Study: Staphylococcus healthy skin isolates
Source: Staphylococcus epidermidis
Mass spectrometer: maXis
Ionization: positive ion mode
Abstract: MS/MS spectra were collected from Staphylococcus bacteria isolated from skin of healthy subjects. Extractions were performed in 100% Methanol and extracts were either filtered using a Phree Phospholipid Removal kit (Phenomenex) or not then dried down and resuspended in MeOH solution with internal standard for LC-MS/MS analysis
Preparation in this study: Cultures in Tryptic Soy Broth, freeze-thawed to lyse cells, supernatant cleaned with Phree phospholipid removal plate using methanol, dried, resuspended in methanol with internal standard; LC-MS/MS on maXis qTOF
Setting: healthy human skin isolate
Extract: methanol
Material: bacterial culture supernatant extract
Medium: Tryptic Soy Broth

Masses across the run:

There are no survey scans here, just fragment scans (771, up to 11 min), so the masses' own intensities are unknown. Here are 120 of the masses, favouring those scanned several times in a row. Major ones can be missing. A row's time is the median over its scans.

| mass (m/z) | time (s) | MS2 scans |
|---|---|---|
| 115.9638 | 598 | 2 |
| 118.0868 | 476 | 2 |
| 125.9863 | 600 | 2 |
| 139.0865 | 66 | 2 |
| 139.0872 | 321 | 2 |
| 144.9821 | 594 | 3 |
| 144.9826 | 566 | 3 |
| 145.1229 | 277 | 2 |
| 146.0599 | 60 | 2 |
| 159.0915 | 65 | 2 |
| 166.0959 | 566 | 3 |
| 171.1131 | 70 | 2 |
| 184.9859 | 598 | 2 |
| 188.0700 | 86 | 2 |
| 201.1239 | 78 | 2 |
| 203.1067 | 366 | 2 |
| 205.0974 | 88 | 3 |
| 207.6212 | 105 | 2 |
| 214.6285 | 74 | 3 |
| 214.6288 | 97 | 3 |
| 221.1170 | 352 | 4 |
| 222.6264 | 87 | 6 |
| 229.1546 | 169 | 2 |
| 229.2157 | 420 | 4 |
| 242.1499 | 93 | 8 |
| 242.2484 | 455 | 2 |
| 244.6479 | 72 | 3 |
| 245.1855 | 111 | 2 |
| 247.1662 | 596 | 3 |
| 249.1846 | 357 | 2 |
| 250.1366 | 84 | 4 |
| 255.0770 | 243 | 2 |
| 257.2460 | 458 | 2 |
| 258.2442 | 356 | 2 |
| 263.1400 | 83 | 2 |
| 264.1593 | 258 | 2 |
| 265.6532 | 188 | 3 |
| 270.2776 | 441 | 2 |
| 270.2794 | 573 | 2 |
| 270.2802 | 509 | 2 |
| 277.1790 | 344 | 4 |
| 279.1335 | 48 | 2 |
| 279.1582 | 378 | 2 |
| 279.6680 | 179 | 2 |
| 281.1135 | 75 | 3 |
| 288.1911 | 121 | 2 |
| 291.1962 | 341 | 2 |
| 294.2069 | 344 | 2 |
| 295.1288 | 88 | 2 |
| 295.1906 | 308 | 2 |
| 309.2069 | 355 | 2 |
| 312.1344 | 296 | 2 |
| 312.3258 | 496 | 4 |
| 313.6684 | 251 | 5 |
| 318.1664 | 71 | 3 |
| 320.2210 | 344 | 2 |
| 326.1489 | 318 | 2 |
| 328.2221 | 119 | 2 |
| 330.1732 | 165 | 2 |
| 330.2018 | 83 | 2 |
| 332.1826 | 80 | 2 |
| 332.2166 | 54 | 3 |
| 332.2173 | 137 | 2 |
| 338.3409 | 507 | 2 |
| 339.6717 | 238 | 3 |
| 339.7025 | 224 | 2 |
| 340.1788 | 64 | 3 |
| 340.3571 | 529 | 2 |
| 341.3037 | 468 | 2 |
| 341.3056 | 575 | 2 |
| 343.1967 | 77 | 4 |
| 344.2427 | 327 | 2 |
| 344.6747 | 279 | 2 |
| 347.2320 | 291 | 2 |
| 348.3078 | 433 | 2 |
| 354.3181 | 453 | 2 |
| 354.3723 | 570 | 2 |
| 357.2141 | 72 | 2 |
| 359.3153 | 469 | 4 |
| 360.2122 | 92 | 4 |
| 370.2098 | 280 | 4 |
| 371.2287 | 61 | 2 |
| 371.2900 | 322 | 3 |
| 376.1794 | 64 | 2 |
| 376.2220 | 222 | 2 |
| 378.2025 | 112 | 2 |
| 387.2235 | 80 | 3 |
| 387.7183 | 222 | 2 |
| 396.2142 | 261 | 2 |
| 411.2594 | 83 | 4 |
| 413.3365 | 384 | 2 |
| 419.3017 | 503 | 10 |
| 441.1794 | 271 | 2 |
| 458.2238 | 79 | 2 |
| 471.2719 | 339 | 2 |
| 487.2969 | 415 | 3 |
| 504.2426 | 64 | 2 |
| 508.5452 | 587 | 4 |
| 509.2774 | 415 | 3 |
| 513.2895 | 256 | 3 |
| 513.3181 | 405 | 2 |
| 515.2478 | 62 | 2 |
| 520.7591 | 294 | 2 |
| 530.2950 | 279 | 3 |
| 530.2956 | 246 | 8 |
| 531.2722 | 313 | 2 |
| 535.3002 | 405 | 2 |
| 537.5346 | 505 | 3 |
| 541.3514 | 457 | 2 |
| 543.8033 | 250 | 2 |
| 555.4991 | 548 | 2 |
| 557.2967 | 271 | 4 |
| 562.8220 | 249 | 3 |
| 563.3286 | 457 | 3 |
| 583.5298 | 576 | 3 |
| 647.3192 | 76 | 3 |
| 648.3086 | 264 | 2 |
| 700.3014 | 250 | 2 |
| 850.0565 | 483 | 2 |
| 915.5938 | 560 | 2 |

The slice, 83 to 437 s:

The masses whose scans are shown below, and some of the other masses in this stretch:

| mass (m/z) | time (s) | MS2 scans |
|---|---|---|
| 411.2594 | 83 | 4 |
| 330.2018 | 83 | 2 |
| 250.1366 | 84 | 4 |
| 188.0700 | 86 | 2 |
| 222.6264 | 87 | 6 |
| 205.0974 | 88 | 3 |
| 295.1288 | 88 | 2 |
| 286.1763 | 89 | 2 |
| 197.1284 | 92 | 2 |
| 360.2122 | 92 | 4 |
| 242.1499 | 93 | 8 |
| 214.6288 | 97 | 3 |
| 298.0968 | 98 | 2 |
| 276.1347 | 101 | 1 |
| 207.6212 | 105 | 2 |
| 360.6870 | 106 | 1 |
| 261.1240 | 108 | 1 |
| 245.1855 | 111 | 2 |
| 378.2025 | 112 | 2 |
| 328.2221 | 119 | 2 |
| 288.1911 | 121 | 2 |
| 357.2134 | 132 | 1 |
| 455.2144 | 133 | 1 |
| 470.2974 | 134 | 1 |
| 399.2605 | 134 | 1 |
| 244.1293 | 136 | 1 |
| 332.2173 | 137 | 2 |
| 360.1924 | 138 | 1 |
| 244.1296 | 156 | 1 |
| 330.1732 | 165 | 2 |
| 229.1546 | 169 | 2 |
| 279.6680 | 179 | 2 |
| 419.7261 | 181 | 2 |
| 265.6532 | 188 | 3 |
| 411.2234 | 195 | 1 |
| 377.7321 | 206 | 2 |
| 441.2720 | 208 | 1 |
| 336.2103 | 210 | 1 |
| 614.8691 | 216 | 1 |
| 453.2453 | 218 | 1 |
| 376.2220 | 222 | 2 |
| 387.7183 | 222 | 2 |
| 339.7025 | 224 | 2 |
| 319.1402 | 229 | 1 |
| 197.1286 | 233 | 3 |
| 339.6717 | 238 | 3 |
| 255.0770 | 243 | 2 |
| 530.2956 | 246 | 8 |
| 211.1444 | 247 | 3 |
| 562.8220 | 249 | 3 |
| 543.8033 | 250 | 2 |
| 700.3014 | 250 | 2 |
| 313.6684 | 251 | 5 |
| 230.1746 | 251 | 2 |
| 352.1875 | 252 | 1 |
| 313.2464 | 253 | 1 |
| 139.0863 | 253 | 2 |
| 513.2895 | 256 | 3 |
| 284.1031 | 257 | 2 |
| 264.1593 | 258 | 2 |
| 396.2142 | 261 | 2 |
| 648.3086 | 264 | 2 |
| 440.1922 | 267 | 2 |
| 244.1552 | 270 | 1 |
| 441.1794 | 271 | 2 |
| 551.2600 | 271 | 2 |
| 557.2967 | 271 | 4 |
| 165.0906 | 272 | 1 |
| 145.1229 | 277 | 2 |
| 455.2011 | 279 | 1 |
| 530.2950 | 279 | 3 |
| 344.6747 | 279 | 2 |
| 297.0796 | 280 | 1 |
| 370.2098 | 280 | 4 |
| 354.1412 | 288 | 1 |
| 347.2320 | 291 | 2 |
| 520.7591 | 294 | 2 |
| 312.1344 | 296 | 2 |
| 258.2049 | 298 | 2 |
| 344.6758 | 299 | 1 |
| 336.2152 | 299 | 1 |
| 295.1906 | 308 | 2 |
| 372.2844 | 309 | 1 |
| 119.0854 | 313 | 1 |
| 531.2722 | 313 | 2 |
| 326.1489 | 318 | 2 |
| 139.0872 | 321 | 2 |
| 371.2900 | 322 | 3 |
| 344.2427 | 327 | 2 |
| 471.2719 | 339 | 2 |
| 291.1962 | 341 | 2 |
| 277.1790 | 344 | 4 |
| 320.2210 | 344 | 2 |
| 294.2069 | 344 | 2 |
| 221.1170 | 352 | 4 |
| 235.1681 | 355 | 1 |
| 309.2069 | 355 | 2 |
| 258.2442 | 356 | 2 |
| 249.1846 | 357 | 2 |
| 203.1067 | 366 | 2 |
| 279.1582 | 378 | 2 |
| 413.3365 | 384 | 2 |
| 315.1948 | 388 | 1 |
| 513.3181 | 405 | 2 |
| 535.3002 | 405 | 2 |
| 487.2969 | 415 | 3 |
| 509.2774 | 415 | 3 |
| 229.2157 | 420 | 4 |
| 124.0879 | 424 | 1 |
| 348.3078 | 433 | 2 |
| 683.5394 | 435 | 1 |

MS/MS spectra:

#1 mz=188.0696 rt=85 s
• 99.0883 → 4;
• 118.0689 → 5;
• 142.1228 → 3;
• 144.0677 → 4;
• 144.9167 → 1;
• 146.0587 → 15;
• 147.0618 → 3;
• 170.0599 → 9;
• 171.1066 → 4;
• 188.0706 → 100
The ion is C11H10NO2+. Confidence 1.00.
Assigned peaks: 146.0587 = C9H8NO+ loss of C2H2O; 170.0599 = C11H8NO+ loss of H2O; 188.0706 = precursor

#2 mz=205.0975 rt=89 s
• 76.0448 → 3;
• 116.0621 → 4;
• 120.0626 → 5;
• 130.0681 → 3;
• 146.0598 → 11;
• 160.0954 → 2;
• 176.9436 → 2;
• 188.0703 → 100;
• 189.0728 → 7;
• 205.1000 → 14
[M+H]+ of C11H12N2O2, probably Tryptophan, NC(Cc1c[nH]c2ccccc12)C(=O)O. Confidence 0.80. Class: Indoles and derivatives.
Assigned peaks: 146.0598 = C9H8NO+ loss of C2H5NO; 188.0703 = C11H10NO2+ loss of NH3
Ranked candidates for C11H12N2O2 [M+H]+: Tryptophan, NC(Cc1c[nH]c2ccccc12)C(=O)O: 0.80; something else: 0.20

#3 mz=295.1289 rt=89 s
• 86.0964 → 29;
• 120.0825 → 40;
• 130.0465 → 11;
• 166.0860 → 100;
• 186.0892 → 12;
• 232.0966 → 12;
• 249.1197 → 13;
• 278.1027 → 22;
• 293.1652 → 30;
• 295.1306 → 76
[M+H]+ of C14H18N2O5; best candidate, uncertain: Glutamylphenylalanine, NC(CCC(=O)NC(Cc1ccccc1)C(=O)O)C(=O)O. Confidence 0.61. Class: Carboxylic acids and derivatives.
Assigned peaks: 86.0964 = C5H12N+; 120.0825 = C8H10N+; 166.0860 = C9H12NO2+; 186.0892 = C12H12NO+; 232.0966 = C13H14NO3+ loss of CH5NO2; 278.1027 = C14H16NO5+ loss of NH3; 295.1306 = precursor
Ranked candidates for C14H18N2O5 [M+H]+: Glutamylphenylalanine, NC(CCC(=O)NC(Cc1ccccc1)C(=O)O)C(=O)O: 0.61; something else: 0.39

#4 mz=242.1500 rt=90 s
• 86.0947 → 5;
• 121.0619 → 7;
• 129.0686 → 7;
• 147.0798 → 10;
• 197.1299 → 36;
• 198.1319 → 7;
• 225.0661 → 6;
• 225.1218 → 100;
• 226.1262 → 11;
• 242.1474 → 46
Tentatively CC(C)CC1NC(=O)C(CCC(N)=O)NC1=O or a related isomer (C11H19N3O3, [M+H]+). Confidence 0.67.
Assigned peaks: 86.0947 = C5H12N+; 121.0619 = C3H9N2O3+; 129.0686 = C10H9+; 147.0798 = C10H11O+; 197.1299 = C10H17N2O2+ loss of CH3NO; 225.1218 = C11H17N2O3+ loss of NH3; 242.1474 = precursor

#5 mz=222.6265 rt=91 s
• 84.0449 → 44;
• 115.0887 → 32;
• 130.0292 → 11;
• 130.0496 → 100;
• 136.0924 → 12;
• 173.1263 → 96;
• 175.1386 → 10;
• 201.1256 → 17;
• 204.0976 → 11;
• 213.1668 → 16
Unknown.

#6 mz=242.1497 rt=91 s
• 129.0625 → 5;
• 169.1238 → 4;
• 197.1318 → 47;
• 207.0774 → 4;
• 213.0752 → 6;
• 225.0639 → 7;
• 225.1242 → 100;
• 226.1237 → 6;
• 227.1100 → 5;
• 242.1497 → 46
Ion formula probably C11H20N3O3+. This scan alone may not settle the call. Confidence 0.84.
Assigned peaks: 169.1238 = C10H17O2+ loss of CH3N3O; 225.1242 = C11H17N2O3+ loss of NH3; 242.1497 = precursor

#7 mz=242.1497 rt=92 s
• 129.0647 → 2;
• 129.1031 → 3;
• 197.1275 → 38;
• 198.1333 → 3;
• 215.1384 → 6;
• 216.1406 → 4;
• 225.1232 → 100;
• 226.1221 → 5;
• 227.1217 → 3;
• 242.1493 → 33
Likely CC(C)CC1NC(=O)C(CCC(N)=O)NC1=O or a close isomer (C11H19N3O3, [M+H]+). Confidence 0.71.
Assigned peaks: 197.1275 = C10H17N2O2+ loss of CH3NO; 215.1384 = C10H19N2O3+ loss of HCN; 225.1232 = C11H17N2O3+ loss of NH3; 242.1493 = precursor

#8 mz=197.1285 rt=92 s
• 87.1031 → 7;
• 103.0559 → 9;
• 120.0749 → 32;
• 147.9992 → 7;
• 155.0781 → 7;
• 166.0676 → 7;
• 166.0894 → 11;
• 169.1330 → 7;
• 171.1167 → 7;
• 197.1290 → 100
Ion formula probably C10H17N2O2+. This scan alone may not settle the call.

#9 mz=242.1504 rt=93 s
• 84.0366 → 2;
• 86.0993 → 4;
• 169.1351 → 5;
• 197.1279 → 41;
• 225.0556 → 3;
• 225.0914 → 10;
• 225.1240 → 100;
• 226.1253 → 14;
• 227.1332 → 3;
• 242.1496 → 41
Tentatively CC(C)CC1NC(=O)C(CCC(N)=O)NC1=O or a related isomer (C11H19N3O3, [M+H]+). Confidence 0.69.
Assigned peaks: 169.1351 = C9H17N2O+ loss of C2H3NO2; 197.1279 = C10H17N2O2+ loss of CH3NO; 225.1240 = C11H17N2O3+ loss of NH3; 242.1496 = precursor

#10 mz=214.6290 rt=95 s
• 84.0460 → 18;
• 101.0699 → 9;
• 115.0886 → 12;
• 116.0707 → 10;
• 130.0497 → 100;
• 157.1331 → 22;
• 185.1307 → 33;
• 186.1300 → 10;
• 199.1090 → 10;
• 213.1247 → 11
Unknown.

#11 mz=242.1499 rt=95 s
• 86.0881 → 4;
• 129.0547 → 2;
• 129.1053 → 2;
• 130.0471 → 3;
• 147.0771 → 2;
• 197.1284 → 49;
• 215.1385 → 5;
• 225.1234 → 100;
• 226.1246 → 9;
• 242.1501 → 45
Likely CC(C)CC1NC(=O)C(CCC(N)=O)NC1=O or a close isomer (C11H19N3O3, [M+H]+). Confidence 0.70. Class: Carboxylic acids and derivatives.
Assigned peaks: 197.1284 = C10H17N2O2+ loss of CH3NO; 215.1385 = C10H19N2O3+ loss of HCN; 225.1234 = C11H17N2O3+ loss of NH3; 242.1501 = precursor

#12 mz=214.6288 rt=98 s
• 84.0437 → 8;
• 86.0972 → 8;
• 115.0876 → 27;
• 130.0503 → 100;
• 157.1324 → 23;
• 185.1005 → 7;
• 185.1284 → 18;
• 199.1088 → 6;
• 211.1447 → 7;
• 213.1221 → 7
Unknown.

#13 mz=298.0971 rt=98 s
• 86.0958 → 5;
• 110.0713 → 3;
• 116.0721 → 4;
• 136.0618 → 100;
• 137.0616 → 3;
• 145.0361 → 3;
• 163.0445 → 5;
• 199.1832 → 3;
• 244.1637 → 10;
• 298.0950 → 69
Tentatively 5'-methylthioadenosine, CSCC1OC(n2cnc3c(N)ncnc32)C(O)C1O or a related isomer (C11H15N5O3S, [M+H]+). Confidence 0.52.
Assigned peaks: 86.0958 = C5H12N+; 136.0618 = C5H6N5+; 298.0950 = precursor

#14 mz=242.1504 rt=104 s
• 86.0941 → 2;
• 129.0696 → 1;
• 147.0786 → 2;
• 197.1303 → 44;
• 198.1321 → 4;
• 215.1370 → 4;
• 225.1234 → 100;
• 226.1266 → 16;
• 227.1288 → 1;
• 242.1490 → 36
Likely CC(C)CC1NC(=O)C(CCC(N)=O)NC1=O or a close isomer (C11H19N3O3, [M+H]+). Confidence 0.72.
Assigned peaks: 197.1303 = C10H17N2O2+ loss of CH3NO; 225.1234 = C11H17N2O3+ loss of NH3; 242.1490 = precursor

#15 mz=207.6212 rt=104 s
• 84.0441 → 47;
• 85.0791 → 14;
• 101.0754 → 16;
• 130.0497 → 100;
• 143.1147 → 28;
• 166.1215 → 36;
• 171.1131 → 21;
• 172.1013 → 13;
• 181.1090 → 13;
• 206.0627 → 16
Not annotated.

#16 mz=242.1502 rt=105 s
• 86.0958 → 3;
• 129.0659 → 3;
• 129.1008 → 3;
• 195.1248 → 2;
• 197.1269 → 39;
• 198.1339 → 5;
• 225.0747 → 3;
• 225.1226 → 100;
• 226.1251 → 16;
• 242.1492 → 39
Likely CC(C)CC1NC(=O)C(CCC(N)=O)NC1=O or a close isomer (C11H19N3O3, [M+H]+). Confidence 0.71.
Assigned peaks: 197.1269 = C10H17N2O2+ loss of CH3NO; 225.1226 = C11H17N2O3+ loss of NH3; 242.1492 = precursor

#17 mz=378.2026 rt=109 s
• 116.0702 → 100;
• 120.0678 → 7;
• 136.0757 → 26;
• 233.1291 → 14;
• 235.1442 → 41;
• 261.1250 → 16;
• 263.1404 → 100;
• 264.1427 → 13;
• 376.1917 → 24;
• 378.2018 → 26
Tentatively Tyr-Val-Pro, CC(C)C(NC(=O)C(N)Cc1ccc(O)cc1)C(=O)N1CCCC1C(=O)O or a related isomer (C19H27N3O5, [M+H]+). Confidence 0.66.
Assigned peaks: 116.0702 = C5H10NO2+; 136.0757 = C8H10NO+; 233.1291 = C13H17N2O2+; 235.1442 = C13H19N2O2+; 261.1250 = C14H17N2O3+; 263.1404 = C14H19N2O3+; 378.2018 = precursor

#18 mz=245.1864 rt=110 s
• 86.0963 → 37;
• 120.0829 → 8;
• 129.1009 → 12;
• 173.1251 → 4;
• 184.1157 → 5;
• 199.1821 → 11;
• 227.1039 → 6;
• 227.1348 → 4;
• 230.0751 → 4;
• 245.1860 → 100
C12H25N2O3+; most likely C12H24N2O3 as [M+H]+. No structure assigned. Confidence 0.87. Class: Carboxylic acids and derivatives.
Assigned peaks: 86.0963 = C5H12N+; 129.1009 = C6H13N2O+; 199.1821 = C11H23N2O+ loss of CH2O2; 245.1860 = precursor
Ranked candidates for C12H24N2O3 [M+H]+: Leucylleucine, CC(C)CC(N)C(=O)NC(CC(C)C)C(=O)O: 0.07; H-Leu-Ile-OH, CCC(C)C(NC(=O)C(N)CC(C)C)C(=O)O: 0.07; something else: 0.86

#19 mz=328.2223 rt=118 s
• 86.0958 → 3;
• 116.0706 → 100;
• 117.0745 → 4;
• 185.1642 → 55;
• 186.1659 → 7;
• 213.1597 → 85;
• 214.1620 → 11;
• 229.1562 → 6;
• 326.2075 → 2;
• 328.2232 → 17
C16H30N3O4+; most likely C16H29N3O4 as [M+H]+. No structure assigned. Confidence 0.99.
Assigned peaks: 116.0706 = C5H10NO2+; 185.1642 = C10H21N2O+; 213.1597 = C11H21N2O2+; 229.1562 = C11H21N2O3+ loss of C5H9NO; 328.2232 = precursor
Ranked candidates for C16H29N3O4 [M+H]+: Val-Leu-Pro, CC(C)CC(NC(=O)C(N)C(C)C)C(=O)N1CCCC1C(=O)O: 0.29; Val-Ile-Pro, CCC(C)C(NC(=O)C(N)C(C)C)C(=O)N1CCCC1C(=O)O: 0.14; Ile-Val-Pro, CCC(C)C(N)C(=O)NC(C(=O)N1CCCC1C(=O)O)C(C)C: 0.06; Leu-Val-Pro, CC(C)CC(N)C(=O)NC(C(=O)N1CCCC1C(=O)O)C(C)C: 0.05; something else: 0.46

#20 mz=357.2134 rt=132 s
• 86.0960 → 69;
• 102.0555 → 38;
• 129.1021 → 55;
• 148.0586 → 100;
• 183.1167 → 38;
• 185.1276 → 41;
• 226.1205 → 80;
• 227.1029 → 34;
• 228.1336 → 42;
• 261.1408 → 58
C16H29N4O5+; most likely C16H28N4O5 as [M+H]+. No structure assigned. This scan alone may not settle the call. Confidence 0.86.
Assigned peaks: 86.0960 = C5H12N+; 102.0555 = C4H8NO2+; 129.1021 = C6H13N2O+; 183.1167 = C14H15+; 185.1276 = C9H17N2O2+; 227.1029 = C10H15N2O4+; 228.1336 = C10H18N3O3+
Ranked candidates for C16H28N4O5 [M+H]+: Pro-Gln-Ile, CCC(C)C(NC(=O)C(CCC(N)=O)NC(=O)C1CCCN1)C(=O)O: 0.14; something else: 0.86

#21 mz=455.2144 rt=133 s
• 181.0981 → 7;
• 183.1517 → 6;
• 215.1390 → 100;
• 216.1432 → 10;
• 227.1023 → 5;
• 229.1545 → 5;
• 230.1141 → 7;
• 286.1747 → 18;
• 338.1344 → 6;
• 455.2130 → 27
C20H31N4O8+; most likely C20H30N4O8 as [M+H]+. No structure assigned. Confidence 0.88.
Assigned peaks: 181.0981 = C9H13N2O2+; 215.1390 = C10H19N2O3+; 227.1023 = C10H15N2O4+; 229.1545 = C11H21N2O3+; 230.1141 = C9H16N3O4+; 286.1747 = C13H24N3O4+; 338.1344 = C15H20N3O6+; 455.2130 = precursor
Ranked candidates for C20H30N4O8 [M+H]+: CC(C)C(NC(=O)C1CCCN1C(=O)C(CCC(=O)O)NC(=O)C1CCC(=O)N1)C(=O)O (in silico): 0.16; something else: 0.84

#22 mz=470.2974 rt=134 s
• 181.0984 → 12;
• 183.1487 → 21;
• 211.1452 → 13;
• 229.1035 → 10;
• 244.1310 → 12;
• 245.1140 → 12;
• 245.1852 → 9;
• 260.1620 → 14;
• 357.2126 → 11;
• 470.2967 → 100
Ion formula probably C22H40N5O6+. Another ion of the same compound would help confirm this. Confidence 0.59.
Assigned peaks: 181.0984 = C9H13N2O2+; 183.1487 = C10H19N2O+; 211.1452 = C11H19N2O2+; 229.1035 = C18H13+; 245.1852 = C12H25N2O3+; 470.2967 = precursor

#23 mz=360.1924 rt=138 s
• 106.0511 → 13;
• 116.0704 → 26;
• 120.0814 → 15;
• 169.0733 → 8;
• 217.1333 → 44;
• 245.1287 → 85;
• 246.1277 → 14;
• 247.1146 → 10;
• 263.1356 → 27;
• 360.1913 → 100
C19H26N3O4+; most likely C19H25N3O4 as [M+H]+. No structure assigned. Confidence 0.94.
Assigned peaks: 106.0511 = C3H8NO3+; 116.0704 = C5H10NO2+; 120.0814 = C8H10N+; 217.1333 = C13H17N2O+; 245.1287 = C14H17N2O2+; 246.1277 = C18H16N+; 263.1356 = C14H19N2O3+ loss of C5H7NO; 360.1913 = precursor
Ranked candidates for C19H25N3O4 [M+H]+: Pro-Phe-Pro, O=C(NC(Cc1ccccc1)C(=O)N1CCCC1C(=O)O)C1CCCN1: 0.53; Phe-Pro-Pro, NC(Cc1ccccc1)C(=O)N1CCCC1C(=O)N1CCCC1C(=O)O: 0.10; something else: 0.37

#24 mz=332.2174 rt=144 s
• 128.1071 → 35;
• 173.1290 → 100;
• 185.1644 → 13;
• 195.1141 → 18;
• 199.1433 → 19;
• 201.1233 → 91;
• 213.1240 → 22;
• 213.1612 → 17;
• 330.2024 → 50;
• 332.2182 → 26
Ion formula probably C15H30N3O5+. Confidence 0.60.
Assigned peaks: 128.1071 = C7H14NO+; 173.1290 = C8H17N2O2+; 185.1644 = C10H21N2O+; 199.1433 = C10H19N2O2+; 201.1233 = C9H17N2O3+; 213.1240 = C10H17N2O3+; 213.1612 = C11H21N2O2+; 332.2182 = precursor
Ranked candidates for C15H29N3O5 [M+H]+: Ser-Leu-Leu, CC(C)CC(NC(=O)C(CC(C)C)NC(=O)C(N)CO)C(=O)O: 0.20; Ser-Ile-Ile, CCC(C)C(NC(=O)C(NC(=O)C(N)CO)C(C)CC)C(=O)O: 0.10; Thr-Val-Leu, CC(C)CC(NC(=O)C(NC(=O)C(N)C(C)O)C(C)C)C(=O)O: 0.07; Ser-Ile-Leu, CCC(C)C(NC(=O)C(N)CO)C(=O)NC(CC(C)C)C(=O)O: 0.07; Ser-Leu-Ile, CCC(C)C(NC(=O)C(CC(C)C)NC(=O)C(N)CO)C(=O)O: 0.04; something else: 0.52

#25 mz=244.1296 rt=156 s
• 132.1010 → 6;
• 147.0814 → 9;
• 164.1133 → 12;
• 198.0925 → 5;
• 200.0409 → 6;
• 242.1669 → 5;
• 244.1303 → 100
Ion formula probably C10H18N3O4+. This scan alone may not settle the call.

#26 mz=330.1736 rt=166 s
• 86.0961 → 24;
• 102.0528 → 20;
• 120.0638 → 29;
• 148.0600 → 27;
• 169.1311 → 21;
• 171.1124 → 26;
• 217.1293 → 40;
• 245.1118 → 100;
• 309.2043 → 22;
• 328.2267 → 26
Low-mass fragments fit 120.0638 C4H10NO3+, 86.0961 C5H12N+.

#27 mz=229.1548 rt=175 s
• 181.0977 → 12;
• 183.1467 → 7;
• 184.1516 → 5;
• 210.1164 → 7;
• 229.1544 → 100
Ion formula probably C11H21N2O3+. Another ion of the same compound would help confirm this. Confidence 0.63.
Assigned peaks: 181.0977 = C9H13N2O2+; 183.1467 = C10H19N2O+ loss of CH2O2; 229.1544 = precursor

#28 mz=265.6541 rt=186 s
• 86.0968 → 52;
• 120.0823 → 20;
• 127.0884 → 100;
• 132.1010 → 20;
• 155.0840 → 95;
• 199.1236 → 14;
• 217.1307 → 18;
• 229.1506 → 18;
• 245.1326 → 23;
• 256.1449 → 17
No confident match or formula.

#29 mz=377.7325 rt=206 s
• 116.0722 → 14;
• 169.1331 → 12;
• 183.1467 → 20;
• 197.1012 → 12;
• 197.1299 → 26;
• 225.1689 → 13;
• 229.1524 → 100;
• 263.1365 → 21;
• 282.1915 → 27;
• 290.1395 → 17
Low-mass fragments fit 116.0722 C5H10NO2+.

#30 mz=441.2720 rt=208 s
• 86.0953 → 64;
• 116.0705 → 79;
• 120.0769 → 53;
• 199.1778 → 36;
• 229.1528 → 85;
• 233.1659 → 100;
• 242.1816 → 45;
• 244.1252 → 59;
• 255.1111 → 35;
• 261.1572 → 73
Low-mass fragments fit 116.0705 C5H10NO2+, 86.0953 C5H12N+.

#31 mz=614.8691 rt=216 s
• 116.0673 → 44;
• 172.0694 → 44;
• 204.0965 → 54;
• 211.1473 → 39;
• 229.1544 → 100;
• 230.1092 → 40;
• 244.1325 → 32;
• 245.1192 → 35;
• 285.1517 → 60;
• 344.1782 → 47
Low-mass fragments fit 172.0694 C6H10N3O3+.

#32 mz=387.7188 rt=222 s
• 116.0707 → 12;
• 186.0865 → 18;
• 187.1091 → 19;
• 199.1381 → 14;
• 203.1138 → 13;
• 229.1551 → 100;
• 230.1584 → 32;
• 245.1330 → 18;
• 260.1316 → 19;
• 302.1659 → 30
Low-mass fragments fit 116.0707 C5H10NO2+.

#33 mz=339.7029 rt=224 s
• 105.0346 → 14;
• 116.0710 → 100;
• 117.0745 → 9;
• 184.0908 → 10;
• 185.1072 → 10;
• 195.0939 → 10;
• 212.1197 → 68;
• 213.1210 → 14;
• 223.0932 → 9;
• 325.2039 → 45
Low-mass fragments fit 116.0710 C5H10NO2+.

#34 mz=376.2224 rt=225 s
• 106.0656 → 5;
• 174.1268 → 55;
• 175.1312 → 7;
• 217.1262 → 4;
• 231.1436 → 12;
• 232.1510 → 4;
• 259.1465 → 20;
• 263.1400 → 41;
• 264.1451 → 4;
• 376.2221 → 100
Ion formula probably C20H30N3O4+. This scan alone may not settle the call. Confidence 0.86.
Assigned peaks: 106.0656 = C7H8N+; 174.1268 = C12H16N+; 259.1465 = C15H19N2O2+

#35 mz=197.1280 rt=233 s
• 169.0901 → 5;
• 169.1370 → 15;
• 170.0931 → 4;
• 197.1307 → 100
Ion formula probably C10H17N2O2+.

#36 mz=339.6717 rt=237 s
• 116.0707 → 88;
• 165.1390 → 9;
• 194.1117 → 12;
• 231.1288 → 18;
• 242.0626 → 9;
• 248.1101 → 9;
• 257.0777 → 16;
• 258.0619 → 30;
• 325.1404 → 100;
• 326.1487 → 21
Low-mass fragments fit 116.0707 C5H10NO2+.

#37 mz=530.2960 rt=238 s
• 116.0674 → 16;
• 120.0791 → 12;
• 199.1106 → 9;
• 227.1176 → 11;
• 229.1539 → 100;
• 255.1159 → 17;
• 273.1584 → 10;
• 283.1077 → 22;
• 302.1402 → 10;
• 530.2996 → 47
No confident match or formula.

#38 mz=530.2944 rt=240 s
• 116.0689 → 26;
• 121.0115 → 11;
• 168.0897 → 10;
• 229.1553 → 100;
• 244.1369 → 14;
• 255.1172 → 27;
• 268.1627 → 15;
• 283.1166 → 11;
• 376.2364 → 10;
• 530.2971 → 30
Low-mass fragments fit 116.0689 C5H10NO2+.

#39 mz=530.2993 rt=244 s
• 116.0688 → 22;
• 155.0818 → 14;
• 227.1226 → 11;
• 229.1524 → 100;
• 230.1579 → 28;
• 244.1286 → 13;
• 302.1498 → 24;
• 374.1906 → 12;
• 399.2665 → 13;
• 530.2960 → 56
Low-mass fragments fit 116.0688 C5H10NO2+.

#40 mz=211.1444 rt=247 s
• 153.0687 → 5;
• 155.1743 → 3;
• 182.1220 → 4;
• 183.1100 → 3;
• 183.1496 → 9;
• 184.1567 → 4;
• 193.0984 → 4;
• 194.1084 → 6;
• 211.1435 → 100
The ion is C11H19N2O2+. This scan alone may not settle the call.

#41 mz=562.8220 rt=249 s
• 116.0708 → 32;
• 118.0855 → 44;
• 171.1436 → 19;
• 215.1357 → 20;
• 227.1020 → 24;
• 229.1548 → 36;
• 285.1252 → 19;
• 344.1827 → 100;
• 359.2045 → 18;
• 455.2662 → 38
Low-mass fragments fit 118.0855 C5H12NO2+, 116.0708 C5H10NO2+.

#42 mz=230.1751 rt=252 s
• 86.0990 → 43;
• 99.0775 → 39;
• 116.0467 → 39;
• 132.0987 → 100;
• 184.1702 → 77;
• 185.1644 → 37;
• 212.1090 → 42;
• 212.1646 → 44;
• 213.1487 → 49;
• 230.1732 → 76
C12H24NO3+; most likely C12H23NO3 as [M+H]+. No structure assigned.

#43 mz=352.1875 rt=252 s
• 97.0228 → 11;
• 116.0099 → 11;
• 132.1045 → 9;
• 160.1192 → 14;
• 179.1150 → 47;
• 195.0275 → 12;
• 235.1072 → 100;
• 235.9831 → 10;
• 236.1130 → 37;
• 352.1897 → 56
The ion is C20H27NNaO3+. Another ion of the same compound would help confirm this. Confidence 0.96.
Assigned peaks: 116.0099 = C5H3NNaO+; 235.1072 = C15H16NaO+; 352.1897 = precursor

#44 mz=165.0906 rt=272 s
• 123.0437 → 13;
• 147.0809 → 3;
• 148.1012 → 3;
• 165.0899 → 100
C10H13O2+; most likely C10H12O2 as [M+H]+. No structure assigned. Confidence 0.91.
Assigned peaks: 123.0437 = C7H7O2+ loss of C3H6; 147.0809 = C10H11O+ loss of H2O; 165.0899 = precursor
Ranked candidates for C10H12O2 [M+H]+: 3-methyl-3,4-dihydro-2H-chromen-8-ol, CC1COc2c(O)cccc2C1: 0.10; CC1(C)Cc2cccc(O)c2O1: 0.05; Propyl benzoate, CCCOC(=O)c1ccccc1: 0.04; something else: 0.81

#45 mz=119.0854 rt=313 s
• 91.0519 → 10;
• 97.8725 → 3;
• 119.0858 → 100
Ion formula probably C9H11+. Possibly formed in the source.

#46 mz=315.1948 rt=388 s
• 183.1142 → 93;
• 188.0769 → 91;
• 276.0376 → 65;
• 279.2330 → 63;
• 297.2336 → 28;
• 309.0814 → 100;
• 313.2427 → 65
Ion formula probably C18H28NaO3+. Another ion of the same compound would help confirm this.

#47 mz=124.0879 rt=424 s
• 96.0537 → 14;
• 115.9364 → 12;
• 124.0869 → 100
Ion formula probably C6H10N3+. This scan alone may not settle the call. Confidence 0.63.
Assigned peaks: 96.0537 = C4H6N3+ loss of C2H4; 124.0869 = precursor

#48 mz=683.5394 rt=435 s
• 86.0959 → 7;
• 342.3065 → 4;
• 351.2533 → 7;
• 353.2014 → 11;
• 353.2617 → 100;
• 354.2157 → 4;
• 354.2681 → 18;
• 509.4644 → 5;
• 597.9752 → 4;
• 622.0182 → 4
The ion is C38H76NaO8+. Confidence 0.99.
Assigned peaks: 353.2617 = C19H38NaO4+

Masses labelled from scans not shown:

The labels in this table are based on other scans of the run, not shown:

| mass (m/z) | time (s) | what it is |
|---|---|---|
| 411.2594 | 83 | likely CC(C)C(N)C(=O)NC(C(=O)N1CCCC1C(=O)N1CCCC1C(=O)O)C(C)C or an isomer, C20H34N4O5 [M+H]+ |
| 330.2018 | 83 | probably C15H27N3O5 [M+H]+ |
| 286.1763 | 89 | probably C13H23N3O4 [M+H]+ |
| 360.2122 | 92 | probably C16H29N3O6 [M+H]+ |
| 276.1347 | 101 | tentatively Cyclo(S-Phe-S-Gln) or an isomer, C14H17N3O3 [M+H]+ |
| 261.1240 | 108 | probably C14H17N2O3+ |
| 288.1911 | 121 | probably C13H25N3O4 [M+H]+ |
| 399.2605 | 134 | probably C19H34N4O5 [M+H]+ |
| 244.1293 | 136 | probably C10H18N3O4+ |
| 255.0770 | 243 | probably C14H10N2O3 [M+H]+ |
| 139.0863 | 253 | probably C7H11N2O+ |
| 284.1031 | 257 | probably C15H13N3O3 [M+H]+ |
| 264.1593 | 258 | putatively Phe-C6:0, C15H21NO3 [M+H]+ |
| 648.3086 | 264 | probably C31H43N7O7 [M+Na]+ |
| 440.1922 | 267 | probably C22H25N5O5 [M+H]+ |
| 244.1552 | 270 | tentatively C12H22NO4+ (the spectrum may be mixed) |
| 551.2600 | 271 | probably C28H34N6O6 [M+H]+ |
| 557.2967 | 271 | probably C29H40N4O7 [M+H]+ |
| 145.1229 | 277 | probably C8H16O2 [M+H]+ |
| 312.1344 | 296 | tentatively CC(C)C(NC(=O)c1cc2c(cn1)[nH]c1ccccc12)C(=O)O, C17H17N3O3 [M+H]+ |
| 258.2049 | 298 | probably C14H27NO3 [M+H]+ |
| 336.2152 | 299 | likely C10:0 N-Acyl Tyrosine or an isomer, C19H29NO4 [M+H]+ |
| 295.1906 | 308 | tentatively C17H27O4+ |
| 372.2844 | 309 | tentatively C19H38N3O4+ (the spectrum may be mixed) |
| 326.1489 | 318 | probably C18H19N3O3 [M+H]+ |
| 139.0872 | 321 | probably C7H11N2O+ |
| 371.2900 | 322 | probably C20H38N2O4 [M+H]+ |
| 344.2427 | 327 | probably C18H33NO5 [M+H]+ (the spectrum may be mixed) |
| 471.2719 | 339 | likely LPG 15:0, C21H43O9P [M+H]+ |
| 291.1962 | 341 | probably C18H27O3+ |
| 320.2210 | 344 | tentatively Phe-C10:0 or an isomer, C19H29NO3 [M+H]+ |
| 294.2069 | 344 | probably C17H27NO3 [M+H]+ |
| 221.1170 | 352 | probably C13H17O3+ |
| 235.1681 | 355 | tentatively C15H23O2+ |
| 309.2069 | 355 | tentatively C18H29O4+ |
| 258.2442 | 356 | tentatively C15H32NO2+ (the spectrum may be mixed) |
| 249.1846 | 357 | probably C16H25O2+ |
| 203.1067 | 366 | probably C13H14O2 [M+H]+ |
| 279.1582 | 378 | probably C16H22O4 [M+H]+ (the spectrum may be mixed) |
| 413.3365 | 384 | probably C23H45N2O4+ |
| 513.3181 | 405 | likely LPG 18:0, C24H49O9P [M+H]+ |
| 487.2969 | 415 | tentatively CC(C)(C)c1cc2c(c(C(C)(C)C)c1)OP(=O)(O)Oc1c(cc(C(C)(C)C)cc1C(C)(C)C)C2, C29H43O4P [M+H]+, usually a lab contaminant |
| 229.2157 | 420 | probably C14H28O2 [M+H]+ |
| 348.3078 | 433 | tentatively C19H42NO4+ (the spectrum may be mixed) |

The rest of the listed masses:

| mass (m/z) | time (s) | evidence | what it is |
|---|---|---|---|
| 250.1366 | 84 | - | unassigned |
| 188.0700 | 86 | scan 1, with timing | probably [M+H-NH3]+ of the molecule that gives 205.0974 (likely Tryptophan) |
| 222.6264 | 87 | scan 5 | unassigned |
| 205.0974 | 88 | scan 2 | likely Tryptophan, C11H12N2O2 [M+H]+ |
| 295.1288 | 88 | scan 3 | tentatively Glutamylphenylalanine, C14H18N2O5 [M+H]+ |
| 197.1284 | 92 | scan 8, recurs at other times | tentatively C10H17N2O2+ (perhaps background, or a peak's tail) |
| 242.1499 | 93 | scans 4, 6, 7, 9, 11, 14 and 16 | likely CC(C)CC1NC(=O)C(CCC(N)=O)NC1=O or an isomer, C11H19N3O3 [M+H]+ |
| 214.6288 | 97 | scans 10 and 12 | unassigned |
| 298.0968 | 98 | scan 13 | tentatively 5'-methylthioadenosine or an isomer, C11H15N5O3S [M+H]+ |
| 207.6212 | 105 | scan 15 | unassigned |
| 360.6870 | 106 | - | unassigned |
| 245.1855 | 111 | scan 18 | probably C12H24N2O3 [M+H]+ |
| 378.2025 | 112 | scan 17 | tentatively Tyr-Val-Pro or an isomer, C19H27N3O5 [M+H]+ |
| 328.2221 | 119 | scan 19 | probably C16H29N3O4 [M+H]+ |
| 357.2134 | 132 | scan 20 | probably C16H28N4O5 [M+H]+ |
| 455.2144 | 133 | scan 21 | probably C20H30N4O8 [M+H]+ |
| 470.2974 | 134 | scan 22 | tentatively C22H40N5O6+ |
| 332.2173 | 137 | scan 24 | tentatively C15H30N3O5+ |
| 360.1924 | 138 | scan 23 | probably C19H25N3O4 [M+H]+ |
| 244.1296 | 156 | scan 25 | tentatively C10H18N3O4+ |
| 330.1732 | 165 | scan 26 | unassigned |
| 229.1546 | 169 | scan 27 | tentatively C11H21N2O3+ |
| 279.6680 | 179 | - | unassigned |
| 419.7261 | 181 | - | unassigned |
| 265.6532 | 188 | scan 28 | unassigned |
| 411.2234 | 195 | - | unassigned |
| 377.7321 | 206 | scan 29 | unassigned |
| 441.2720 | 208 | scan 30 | unassigned |
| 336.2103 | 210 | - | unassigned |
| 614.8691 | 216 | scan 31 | unassigned |
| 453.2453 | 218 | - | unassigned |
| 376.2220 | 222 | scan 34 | tentatively C20H30N3O4+ |
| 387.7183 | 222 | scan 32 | unassigned |
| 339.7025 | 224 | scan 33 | unassigned |
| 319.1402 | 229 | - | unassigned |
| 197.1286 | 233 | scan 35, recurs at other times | tentatively C10H17N2O2+ (perhaps background, or a peak's tail) |
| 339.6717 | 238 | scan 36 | unassigned |
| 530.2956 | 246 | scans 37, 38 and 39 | unassigned |
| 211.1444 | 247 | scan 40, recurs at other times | probably C11H19N2O2+ (perhaps background, or a peak's tail) |
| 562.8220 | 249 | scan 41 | unassigned |
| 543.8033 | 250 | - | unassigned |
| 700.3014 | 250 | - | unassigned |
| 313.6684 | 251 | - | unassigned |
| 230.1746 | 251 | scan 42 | probably C12H23NO3 [M+H]+ |
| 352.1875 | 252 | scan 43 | probably C20H27NNaO3+ |
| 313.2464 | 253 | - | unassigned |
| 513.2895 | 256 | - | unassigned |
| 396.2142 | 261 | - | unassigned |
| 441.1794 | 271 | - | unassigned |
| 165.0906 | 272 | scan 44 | probably C10H12O2 [M+H]+ |
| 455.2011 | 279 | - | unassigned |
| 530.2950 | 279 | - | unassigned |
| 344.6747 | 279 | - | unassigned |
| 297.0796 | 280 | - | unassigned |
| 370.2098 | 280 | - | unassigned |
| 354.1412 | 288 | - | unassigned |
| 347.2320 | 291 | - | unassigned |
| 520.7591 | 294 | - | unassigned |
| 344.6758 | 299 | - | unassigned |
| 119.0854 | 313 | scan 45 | tentatively C9H11+ |
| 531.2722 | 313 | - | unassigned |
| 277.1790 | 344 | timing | probably [M+H-NH3]+ of the molecule that gives 294.2069 (C17H27NO3) |
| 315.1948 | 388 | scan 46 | tentatively C18H28NaO3+ |
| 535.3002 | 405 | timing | probably [M+Na]+ of the molecule that gives 513.3181 (likely LPG 18:0) |
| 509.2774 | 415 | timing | probably [M+Na]+ of the molecule that gives 487.2969 (C29H43O4P), usually a lab contaminant |
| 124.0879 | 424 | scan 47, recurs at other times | tentatively C6H10N3+ (perhaps background, or a peak's tail) |
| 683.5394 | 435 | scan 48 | C38H76NaO8+ |

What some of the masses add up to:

- At 88 s, 2 masses probably come from one molecule, likely Tryptophan (C11H12N2O2): 205.0974 [M+H]+ and 188.0700 [M+H-NH3]+.
- At 344 s, 2 masses probably come from one molecule, C17H27NO3: 294.2069 [M+H]+ and 277.1790 [M+H-NH3]+.
- At 405 s, 2 masses probably come from one molecule, likely LPG 18:0 (C24H49O9P): 513.3181 [M+H]+ and 535.3002 [M+Na]+.
- At 415 s, 2 masses probably come from one molecule, tentatively CC(C)(C)c1cc2c(c(C(C)(C)C)c1)OP(=O)(O)Oc1c(cc(C(C)(C)C)cc1C(C)(C)C)C2 (C29H43O4P), usually a lab contaminant: 487.2969 [M+H]+ and 509.2774 [M+Na]+.